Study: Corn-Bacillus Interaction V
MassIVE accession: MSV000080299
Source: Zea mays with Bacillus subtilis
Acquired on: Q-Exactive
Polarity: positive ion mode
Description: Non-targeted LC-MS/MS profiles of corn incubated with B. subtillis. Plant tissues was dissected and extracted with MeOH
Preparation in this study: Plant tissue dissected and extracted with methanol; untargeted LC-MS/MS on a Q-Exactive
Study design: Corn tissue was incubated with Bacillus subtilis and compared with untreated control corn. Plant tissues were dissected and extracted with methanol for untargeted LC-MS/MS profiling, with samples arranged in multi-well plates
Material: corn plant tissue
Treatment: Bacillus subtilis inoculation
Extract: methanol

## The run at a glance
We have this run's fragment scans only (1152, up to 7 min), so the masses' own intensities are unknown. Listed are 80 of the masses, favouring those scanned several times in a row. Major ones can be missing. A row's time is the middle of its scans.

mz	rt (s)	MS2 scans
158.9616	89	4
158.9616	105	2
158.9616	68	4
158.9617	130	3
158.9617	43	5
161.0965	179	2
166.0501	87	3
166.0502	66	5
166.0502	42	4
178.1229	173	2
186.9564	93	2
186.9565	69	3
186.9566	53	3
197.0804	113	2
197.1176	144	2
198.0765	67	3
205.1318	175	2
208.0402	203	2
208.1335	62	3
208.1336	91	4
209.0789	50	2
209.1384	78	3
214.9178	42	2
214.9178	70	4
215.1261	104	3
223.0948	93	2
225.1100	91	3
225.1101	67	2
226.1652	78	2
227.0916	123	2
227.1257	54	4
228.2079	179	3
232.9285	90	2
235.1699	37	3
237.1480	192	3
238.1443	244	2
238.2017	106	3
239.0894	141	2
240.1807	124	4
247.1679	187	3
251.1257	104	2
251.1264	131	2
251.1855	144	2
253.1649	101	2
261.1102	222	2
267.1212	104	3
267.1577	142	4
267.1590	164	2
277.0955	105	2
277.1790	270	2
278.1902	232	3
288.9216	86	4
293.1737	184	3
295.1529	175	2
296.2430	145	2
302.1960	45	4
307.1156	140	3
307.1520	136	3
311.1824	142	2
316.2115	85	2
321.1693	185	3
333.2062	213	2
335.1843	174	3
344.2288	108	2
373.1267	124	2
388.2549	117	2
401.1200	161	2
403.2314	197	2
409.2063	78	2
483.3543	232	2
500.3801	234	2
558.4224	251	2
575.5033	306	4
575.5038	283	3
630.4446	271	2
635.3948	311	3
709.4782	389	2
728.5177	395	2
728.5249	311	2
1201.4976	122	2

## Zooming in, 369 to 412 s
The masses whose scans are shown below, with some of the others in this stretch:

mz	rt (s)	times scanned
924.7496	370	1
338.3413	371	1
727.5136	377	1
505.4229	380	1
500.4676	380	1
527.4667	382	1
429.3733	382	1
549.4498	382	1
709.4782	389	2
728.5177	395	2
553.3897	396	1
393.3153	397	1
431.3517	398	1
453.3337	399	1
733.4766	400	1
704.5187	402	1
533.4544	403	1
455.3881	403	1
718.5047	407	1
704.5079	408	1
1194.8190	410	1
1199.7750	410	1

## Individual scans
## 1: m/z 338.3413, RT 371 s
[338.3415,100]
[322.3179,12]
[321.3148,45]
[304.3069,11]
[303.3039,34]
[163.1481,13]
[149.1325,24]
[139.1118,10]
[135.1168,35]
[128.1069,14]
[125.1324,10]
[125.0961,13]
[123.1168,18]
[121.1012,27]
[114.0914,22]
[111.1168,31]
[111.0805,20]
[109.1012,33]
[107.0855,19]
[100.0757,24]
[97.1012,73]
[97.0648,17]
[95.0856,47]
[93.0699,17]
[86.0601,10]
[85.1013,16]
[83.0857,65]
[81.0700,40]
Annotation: Ion C22H44NO+, likely [M+H]+ of C22H43NO; structure open. (p = 0.98). Class: Fatty Acyls.
Annotated peaks: 81.0700 C6H9+; 83.0857 C6H11+; 85.1013 C6H13+; 86.0601 C4H8NO+; 93.0699 C7H9+; 95.0856 C7H11+; 97.0648 C6H9O+; 97.1012 C7H13+; 100.0757 C5H10NO+; 107.0855 C8H11+; 109.1012 C8H13+; 111.0805 C7H11O+; 111.1168 C8H15+; 114.0914 C6H12NO+; 121.1012 C9H13+; 123.1168 C9H15+; 125.0961 C8H13O+; 125.1324 C9H17+; 128.1069 C7H14NO+; 135.1168 C10H15+; 139.1118 C9H15O+ loss of C13H29N; 149.1325 C11H17+; 163.1481 C12H19+; 303.3039 C22H39+ loss of H2O + NH3; 321.3148 C22H41O+ loss of NH3; 338.3415 C22H44NO+ (precursor)

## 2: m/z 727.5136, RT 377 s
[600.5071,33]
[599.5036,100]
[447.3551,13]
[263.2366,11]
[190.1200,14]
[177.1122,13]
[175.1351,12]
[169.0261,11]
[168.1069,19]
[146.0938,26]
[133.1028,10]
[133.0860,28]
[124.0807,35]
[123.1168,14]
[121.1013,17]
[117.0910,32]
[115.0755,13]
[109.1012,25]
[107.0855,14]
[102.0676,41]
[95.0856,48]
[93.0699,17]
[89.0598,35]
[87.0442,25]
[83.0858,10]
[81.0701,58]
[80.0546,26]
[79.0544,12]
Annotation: Low-mass fragments fit 133.0860 C6H13O3+, 123.1168 C9H15+, 121.1013 C9H13+, 117.0910 C6H13O2+, 115.0755 C6H11O2+, 109.1012 C8H13+, 107.0855 C8H11+, 95.0856 C7H11+, 93.0699 C7H9+, 89.0598 C4H9O2+, 87.0442 C4H7O2+, 83.0858 C6H11+, 81.0701 C6H9+, 79.0544 C6H7+.

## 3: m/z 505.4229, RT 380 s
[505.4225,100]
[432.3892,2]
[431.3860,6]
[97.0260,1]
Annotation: Ion C30H58NaO4+, likely [M+Na]+ of C30H58O4; structure open. Another ion of the same compound would help confirm this. (p = 0.90).
Annotated peaks: 97.0260 C3H6NaO2+; 431.3860 C27H52NaO2+ loss of C3H6O2; 505.4225 C30H58NaO4+ (precursor)

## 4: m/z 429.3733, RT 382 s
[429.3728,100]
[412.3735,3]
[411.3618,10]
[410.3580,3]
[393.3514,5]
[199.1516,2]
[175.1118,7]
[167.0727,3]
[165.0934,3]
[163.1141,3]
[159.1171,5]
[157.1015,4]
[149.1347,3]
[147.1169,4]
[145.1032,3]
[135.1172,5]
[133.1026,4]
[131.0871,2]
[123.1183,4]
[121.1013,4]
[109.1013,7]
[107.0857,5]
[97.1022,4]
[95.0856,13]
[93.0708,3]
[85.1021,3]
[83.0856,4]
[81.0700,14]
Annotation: Tentatively CCC(CCC(C)C1CCC2C3C(=O)C=C4CC(O)CCC4(C)C3CCC12C)C(C)C or a related isomer (C29H48O2, [M+H]+). (p = 0.50). Class: Steroids and steroid derivatives.
Possible structures for C29H48O2 [M+H]+ (probability): CCC(CCC(C)C1CCC2C3C(=O)C=C4CC(O)CCC4(C)C3CCC12C)C(C)C 0.24; 6alpha-hydroxystigmast-4-en-3-one, CCC(CCC(C)C1CCC2C3CC(O)C4=CC(=O)CCC4(C)C3CCC12C)C(C)C 0.10; CCC(CCC(C)C1CCC2C3C(C=O)=C4CC(O)CCC4(C)C3CCC12C)C(C)C 0.05; not listed 0.61
Annotated peaks: 81.0700 C6H9+; 83.0856 C6H11+; 85.1021 C6H13+; 93.0708 C7H9+; 95.0856 C7H11+; 97.1022 C7H13+; 107.0857 C8H11+; 109.1013 C8H13+; 121.1013 C9H13+; 135.1172 C10H15+; 147.1169 C11H15+; 157.1015 C12H13+; 159.1171 C12H15+; 175.1118 C12H15O+; 393.3514 C29H45+ loss of 2 H2O; 411.3618 C29H47O+ loss of H2O; 429.3728 C29H49O2+ (precursor)

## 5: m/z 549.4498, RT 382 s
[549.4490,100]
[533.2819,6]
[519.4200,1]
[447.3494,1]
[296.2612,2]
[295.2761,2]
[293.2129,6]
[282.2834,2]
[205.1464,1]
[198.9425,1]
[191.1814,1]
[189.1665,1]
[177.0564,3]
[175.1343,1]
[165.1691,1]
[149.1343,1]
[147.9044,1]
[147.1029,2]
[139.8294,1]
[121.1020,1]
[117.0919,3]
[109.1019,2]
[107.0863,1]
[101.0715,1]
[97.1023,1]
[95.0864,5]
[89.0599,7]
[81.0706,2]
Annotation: Composition C32H62NaO5+; not identified further. This scan alone may not settle the call.

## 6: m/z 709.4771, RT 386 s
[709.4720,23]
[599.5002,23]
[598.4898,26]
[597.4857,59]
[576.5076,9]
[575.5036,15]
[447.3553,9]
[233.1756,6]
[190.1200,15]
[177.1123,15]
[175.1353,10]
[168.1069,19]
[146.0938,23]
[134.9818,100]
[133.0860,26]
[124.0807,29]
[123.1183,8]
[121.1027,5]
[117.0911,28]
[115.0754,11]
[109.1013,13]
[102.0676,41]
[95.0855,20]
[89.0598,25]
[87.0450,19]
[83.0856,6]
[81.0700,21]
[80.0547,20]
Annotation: Ion C38H71NaO8P+, likely [M+Na]+ of C38H71O8P; structure open. (p = 0.96). Class: Glycerophospholipids.
Possible structures for C38H71O8P [M+Na]+ (probability): CCCCCC=CCC=CCCCCCCCC(=O)OC(COC(=O)CCCCCCCCCCCCCCC)COP(=O)(O)OC 0.21; CCCC=CCC=CCCCCCCCC(=O)OC(COC(=O)CCCCCCCCCCCCCCCCC)COP(=O)(O)OC 0.04; CCCCCC=CCC=CCCCCCCCCCC(=O)OC(COC(=O)CCCCCCCCCCCCC)COP(=O)(O)OC 0.03; CCCCCCC=CCC=CCCCCCCCC(=O)OC(COC(=O)CCCCCCCCCCCCCC)COP(=O)(O)OC 0.03; not listed 0.69
Annotated peaks: 81.0700 C6H9+; 83.0856 C6H11+; 87.0450 C4H7O2+; 95.0855 C7H11+; 109.1013 C8H13+; 115.0754 C6H11O2+; 117.0911 C6H13O2+; 134.9818 CH5NaO4P+; 233.1756 C12H25O4+; 599.5002 C37H68NaO4+ loss of CH3O4P; 709.4720 C38H71NaO8P+ (precursor)

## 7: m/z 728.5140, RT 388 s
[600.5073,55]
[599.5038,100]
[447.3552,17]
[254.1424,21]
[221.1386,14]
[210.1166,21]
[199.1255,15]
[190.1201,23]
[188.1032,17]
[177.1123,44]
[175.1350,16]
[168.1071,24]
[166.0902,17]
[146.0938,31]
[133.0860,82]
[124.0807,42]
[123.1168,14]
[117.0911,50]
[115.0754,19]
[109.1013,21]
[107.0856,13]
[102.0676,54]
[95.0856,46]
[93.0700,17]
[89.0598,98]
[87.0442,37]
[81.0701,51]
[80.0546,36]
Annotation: Ion formula probably C40H73NO8P+. What was isolated is the M+2 isotope of that ion. (p = 0.52)

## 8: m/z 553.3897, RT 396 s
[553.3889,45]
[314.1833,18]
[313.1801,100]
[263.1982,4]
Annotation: Ion C30H58NaO5S+, likely [M+Na]+ of C30H58O5S; structure open. (p = 0.71).
Possible structures for C30H58O5S [M+Na]+ (probability): Didodecyl 3,3'-sulphinylbispropionate, CCCCCCCCCCCCOC(=O)CC[S+]([O-])CCC(=O)OCCCCCCCCCCCC 0.37; not listed 0.63
Annotated peaks: 263.1982 C15H28NaO2+; 313.1801 C15H30NaO3S+; 553.3889 C30H58NaO5S+ (precursor)

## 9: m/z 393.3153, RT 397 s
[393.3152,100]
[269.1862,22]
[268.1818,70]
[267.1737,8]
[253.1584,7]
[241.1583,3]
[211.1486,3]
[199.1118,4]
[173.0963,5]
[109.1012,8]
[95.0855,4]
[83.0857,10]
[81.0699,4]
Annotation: Tentatively Ergosta-4,6,8(14),22-tetraen-3-one, CC(C)C(C)C=CC(C)C1CCC2=C3C=CC4=CC(=O)CCC4(C)C3CCC21C (C28H40O, [M+H]+). (p = 0.53).
Possible structures for C28H40O [M+H]+ (probability): Ergosta-4,6,8(14),22-tetraen-3-one, CC(C)C(C)C=CC(C)C1CCC2=C3C=CC4=CC(=O)CCC4(C)C3CCC21C 0.53; not listed 0.47
Annotated peaks: 81.0699 C6H9+; 83.0857 C6H11+; 95.0855 C7H11+; 109.1012 C8H13+; 173.0963 C12H13O+; 199.1118 C14H15O+ loss of C14H26; 211.1486 C16H19+ loss of C12H22O; 241.1583 C17H21O+ loss of C11H20; 253.1584 C18H21O+ loss of C10H20; 267.1737 C19H23O+ loss of C9H18; 268.1818 C19H24O+•; 393.3152 C28H41O+ (precursor)

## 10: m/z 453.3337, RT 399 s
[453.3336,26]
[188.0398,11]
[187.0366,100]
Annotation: Ion formula probably C28H46NaO3+. (p = 0.68).
Possible structures for C28H46O3 [M+Na]+ (probability): Cc1cc(O)c(C=O)c2c1OC(C)(CCCC(C)CCCC(C)CCCC(C)C)CC2 0.18; CC1=C(C)C2=C(CCC(C)(CCCC(C)CCCC(C)CCCC(C)C)O2)C(=O)C1=O 0.10; Cc1c(O)cc2c(c1C=O)OC(C)(CCCC(C)CCCC(C)CCCC(C)C)CC2 0.07; CC(=CCC1=C(O)C(C)=C(C)C(=O)C1=O)CCCC(C)CCCC(C)CCCC(C)C 0.06; CC(=O)c1c(O)ccc2c1OC(C)(CCCC(C)CCCC(C)CCCC(C)C)CC2 0.05; not listed 0.54
Annotated peaks: 187.0366 C9H8NaO3+; 453.3336 C28H46NaO3+ (precursor)

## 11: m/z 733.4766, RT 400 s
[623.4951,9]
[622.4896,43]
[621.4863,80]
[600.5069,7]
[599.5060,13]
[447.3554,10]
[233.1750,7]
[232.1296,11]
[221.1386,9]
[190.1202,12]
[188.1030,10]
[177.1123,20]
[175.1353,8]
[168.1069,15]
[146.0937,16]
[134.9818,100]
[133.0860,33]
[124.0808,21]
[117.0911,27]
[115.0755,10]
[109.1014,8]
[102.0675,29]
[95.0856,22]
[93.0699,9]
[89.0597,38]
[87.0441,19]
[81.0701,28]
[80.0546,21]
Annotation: Tentatively CCCCCC=CCC=CCCCCCCCC(=O)OCC(COP(=O)(O)OC)OC(=O)CCCCCCCC=CCC=CCCCCC or a related isomer (C40H71O8P, [M+Na]+). This scan alone may not settle the call. (p = 0.56).
Annotated peaks: 81.0701 C6H9+; 87.0441 C4H7O2+; 93.0699 C7H9+; 95.0856 C7H11+; 109.1014 C8H13+; 115.0755 C6H11O2+; 117.0911 C6H13O2+; 134.9818 CH5NaO4P+; 233.1750 C12H25O4+; 599.5060 C39H67O4+ loss of CH4NaO4P

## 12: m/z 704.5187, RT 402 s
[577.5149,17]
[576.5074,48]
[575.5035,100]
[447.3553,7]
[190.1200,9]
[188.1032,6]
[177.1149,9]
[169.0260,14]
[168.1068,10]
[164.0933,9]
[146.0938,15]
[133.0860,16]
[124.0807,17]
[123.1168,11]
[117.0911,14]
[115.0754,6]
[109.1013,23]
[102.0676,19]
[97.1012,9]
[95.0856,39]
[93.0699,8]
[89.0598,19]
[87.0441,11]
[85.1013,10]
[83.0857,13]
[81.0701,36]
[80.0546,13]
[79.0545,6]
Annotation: Ion C38H75NO8P+, likely [M+NH4]+ of C38H71O8P; structure open. (p = 0.92). Class: Glycerophospholipids.
Annotated peaks: 79.0545 C6H7+; 81.0701 C6H9+; 83.0857 C6H11+; 85.1013 C6H13+; 87.0441 C4H7O2+; 93.0699 C7H9+; 95.0856 C7H11+; 97.1012 C7H13+; 109.1013 C8H13+; 115.0754 C6H11O2+; 117.0911 C6H13O2+; 123.1168 C9H15+; 169.0260 C4H10O5P+; 575.5035 C37H67O4+

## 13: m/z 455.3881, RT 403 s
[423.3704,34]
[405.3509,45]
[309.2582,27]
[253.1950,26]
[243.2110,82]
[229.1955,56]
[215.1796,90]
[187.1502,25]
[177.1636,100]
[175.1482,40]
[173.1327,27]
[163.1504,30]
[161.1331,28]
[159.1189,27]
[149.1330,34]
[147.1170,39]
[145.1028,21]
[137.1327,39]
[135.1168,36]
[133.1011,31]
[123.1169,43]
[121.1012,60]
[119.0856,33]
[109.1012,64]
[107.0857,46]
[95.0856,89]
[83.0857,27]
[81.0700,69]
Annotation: Composition C31H51O2+; not identified further. (p = 1.00). Class: Prenol lipids.
Annotated peaks: 81.0700 C6H9+; 83.0857 C6H11+; 95.0856 C7H11+; 107.0857 C8H11+; 109.1012 C8H13+; 119.0856 C9H11+; 121.1012 C9H13+; 123.1169 C9H15+; 133.1011 C10H13+; 135.1168 C10H15+; 137.1327 C10H17+; 147.1170 C11H15+; 149.1330 C11H17+; 161.1331 C12H17+; 173.1327 C13H17+; 175.1482 C13H19+; 177.1636 C13H21+; 215.1796 C16H23+; 229.1955 C17H25+; 243.2110 C18H27+; 253.1950 C19H25+; 309.2582 C23H33+ loss of C8H18O2; 405.3509 C30H45+

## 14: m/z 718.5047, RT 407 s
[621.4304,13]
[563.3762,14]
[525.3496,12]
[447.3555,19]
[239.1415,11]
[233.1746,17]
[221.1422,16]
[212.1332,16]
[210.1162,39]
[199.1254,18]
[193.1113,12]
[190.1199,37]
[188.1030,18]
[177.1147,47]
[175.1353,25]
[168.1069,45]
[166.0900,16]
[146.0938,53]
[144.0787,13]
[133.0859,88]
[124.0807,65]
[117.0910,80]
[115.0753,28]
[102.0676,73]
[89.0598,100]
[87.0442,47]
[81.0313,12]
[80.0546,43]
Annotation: Low-mass fragments fit 133.0859 C6H13O3+, 117.0910 C6H13O2+, 115.0753 C6H11O2+, 89.0598 C4H9O2+, 87.0442 C4H7O2+.

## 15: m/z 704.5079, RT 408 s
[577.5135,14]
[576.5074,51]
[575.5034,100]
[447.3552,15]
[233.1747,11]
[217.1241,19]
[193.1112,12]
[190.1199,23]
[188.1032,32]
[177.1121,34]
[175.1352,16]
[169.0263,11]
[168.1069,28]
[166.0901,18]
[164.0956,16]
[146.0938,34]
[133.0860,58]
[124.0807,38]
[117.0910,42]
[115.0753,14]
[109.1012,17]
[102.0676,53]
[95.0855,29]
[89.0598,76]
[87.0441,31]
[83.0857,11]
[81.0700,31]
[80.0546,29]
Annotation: Low-mass fragments fit 133.0860 C6H13O3+, 117.0910 C6H13O2+, 115.0753 C6H11O2+, 109.1012 C8H13+, 95.0855 C7H11+, 89.0598 C4H9O2+, 87.0441 C4H7O2+, 83.0857 C6H11+, 81.0700 C6H9+.

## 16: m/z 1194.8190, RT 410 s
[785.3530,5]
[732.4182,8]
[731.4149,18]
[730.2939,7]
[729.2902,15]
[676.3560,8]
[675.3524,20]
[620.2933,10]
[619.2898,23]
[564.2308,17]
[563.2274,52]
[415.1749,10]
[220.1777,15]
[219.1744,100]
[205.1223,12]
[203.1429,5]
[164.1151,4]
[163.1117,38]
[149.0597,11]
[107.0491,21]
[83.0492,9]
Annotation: [M+NH4]+ of C73H108O12, probably Antioxidant 1010, CC(C)(C)c1cc(CCC(=O)OCC(COC(=O)CCc2cc(C(C)(C)C)c(O)c(C(C)(C)C)c2)(COC(=O)CCc2cc(C(C)(C)C)c(O)c(C(C)(C)C)c2)COC(=O)CCc2cc(C(C)(C)C)c(O)c(C(C)(C)C)c2)cc(C(C)(C)C)c1O. (p = 0.84).
Possible structures for C73H108O12 [M+NH4]+ (probability): Antioxidant 1010, CC(C)(C)c1cc(CCC(=O)OCC(COC(=O)CCc2cc(C(C)(C)C)c(O)c(C(C)(C)C)c2)(COC(=O)CCc2cc(C(C)(C)C)c(O)c(C(C)(C)C)c2)COC(=O)CCc2cc(C(C)(C)C)c(O)c(C(C)(C)C)c2)cc(C(C)(C)C)c1O 0.84; not listed 0.16
Annotated peaks: 83.0492 C5H7O+; 107.0491 C7H7O+ hydroxybenzyl; 149.0597 C9H9O2+; 163.1117 C11H15O+; 203.1429 C14H19O+; 205.1223 C13H17O2+; 219.1744 C15H23O+; 415.1749 C23H27O7+; 675.3524 C40H51O9+; 729.2902 C41H45O12+; 731.4149 C44H59O9+; 785.3530 C45H53O12+

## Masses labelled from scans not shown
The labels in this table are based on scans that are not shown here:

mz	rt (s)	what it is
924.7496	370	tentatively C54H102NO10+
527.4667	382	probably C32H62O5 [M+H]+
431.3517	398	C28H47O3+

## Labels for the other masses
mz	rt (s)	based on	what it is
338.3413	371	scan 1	probably C22H43NO [M+H]+
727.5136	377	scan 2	unknown
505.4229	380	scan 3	probably C30H58O4 [M+Na]+
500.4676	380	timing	probably [M+NH4]+ of the molecule that gives 505.4229 (C30H58O4)
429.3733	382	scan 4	tentatively CCC(CCC(C)C1CCC2C3C(=O)C=C4CC(O)CCC4(C)C3CCC12C)C(C)C or an isomer, C29H48O2 [M+H]+
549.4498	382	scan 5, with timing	probably [M+Na]+ of the molecule that gives 527.4667 (C32H62O5)
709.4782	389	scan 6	probably C38H71O8P [M+Na]+
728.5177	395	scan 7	perhaps an isotope peak of C40H73NO8P+
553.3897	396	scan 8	probably C30H58O5S [M+Na]+
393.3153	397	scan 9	tentatively Ergosta-4,6,8(14),22-tetraen-3-one, C28H40O [M+H]+
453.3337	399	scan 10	tentatively C28H46NaO3+
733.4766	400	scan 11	tentatively CCCCCC=CCC=CCCCCCCCC(=O)OCC(COP(=O)(O)OC)OC(=O)CCCCCCCC=CCC=CCCCCC or an isomer, C40H71O8P [M+Na]+
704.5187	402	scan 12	probably C38H71O8P [M+NH4]+
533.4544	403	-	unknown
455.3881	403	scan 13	C31H51O2+
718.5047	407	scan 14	unknown
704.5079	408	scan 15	unknown
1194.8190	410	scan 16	likely Antioxidant 1010, C73H108O12 [M+NH4]+, usually a lab contaminant
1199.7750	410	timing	probably [M+Na]+ of the molecule that gives 1194.8190 (likely Antioxidant 1010), usually a lab contaminant

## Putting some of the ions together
- At 380 s, 2 masses probably come from one molecule, C30H58O4: 505.4229 [M+Na]+ and 500.4676 [M+NH4]+.
- At 382 s, 2 masses probably come from one molecule, C32H62O5: 527.4667 [M+H]+ and 549.4498 [M+Na]+.
- At 410 s, 2 masses probably come from one molecule, likely Antioxidant 1010 (C73H108O12), usually a lab contaminant: 1194.8190 [M+NH4]+ and 1199.7750 [M+Na]+.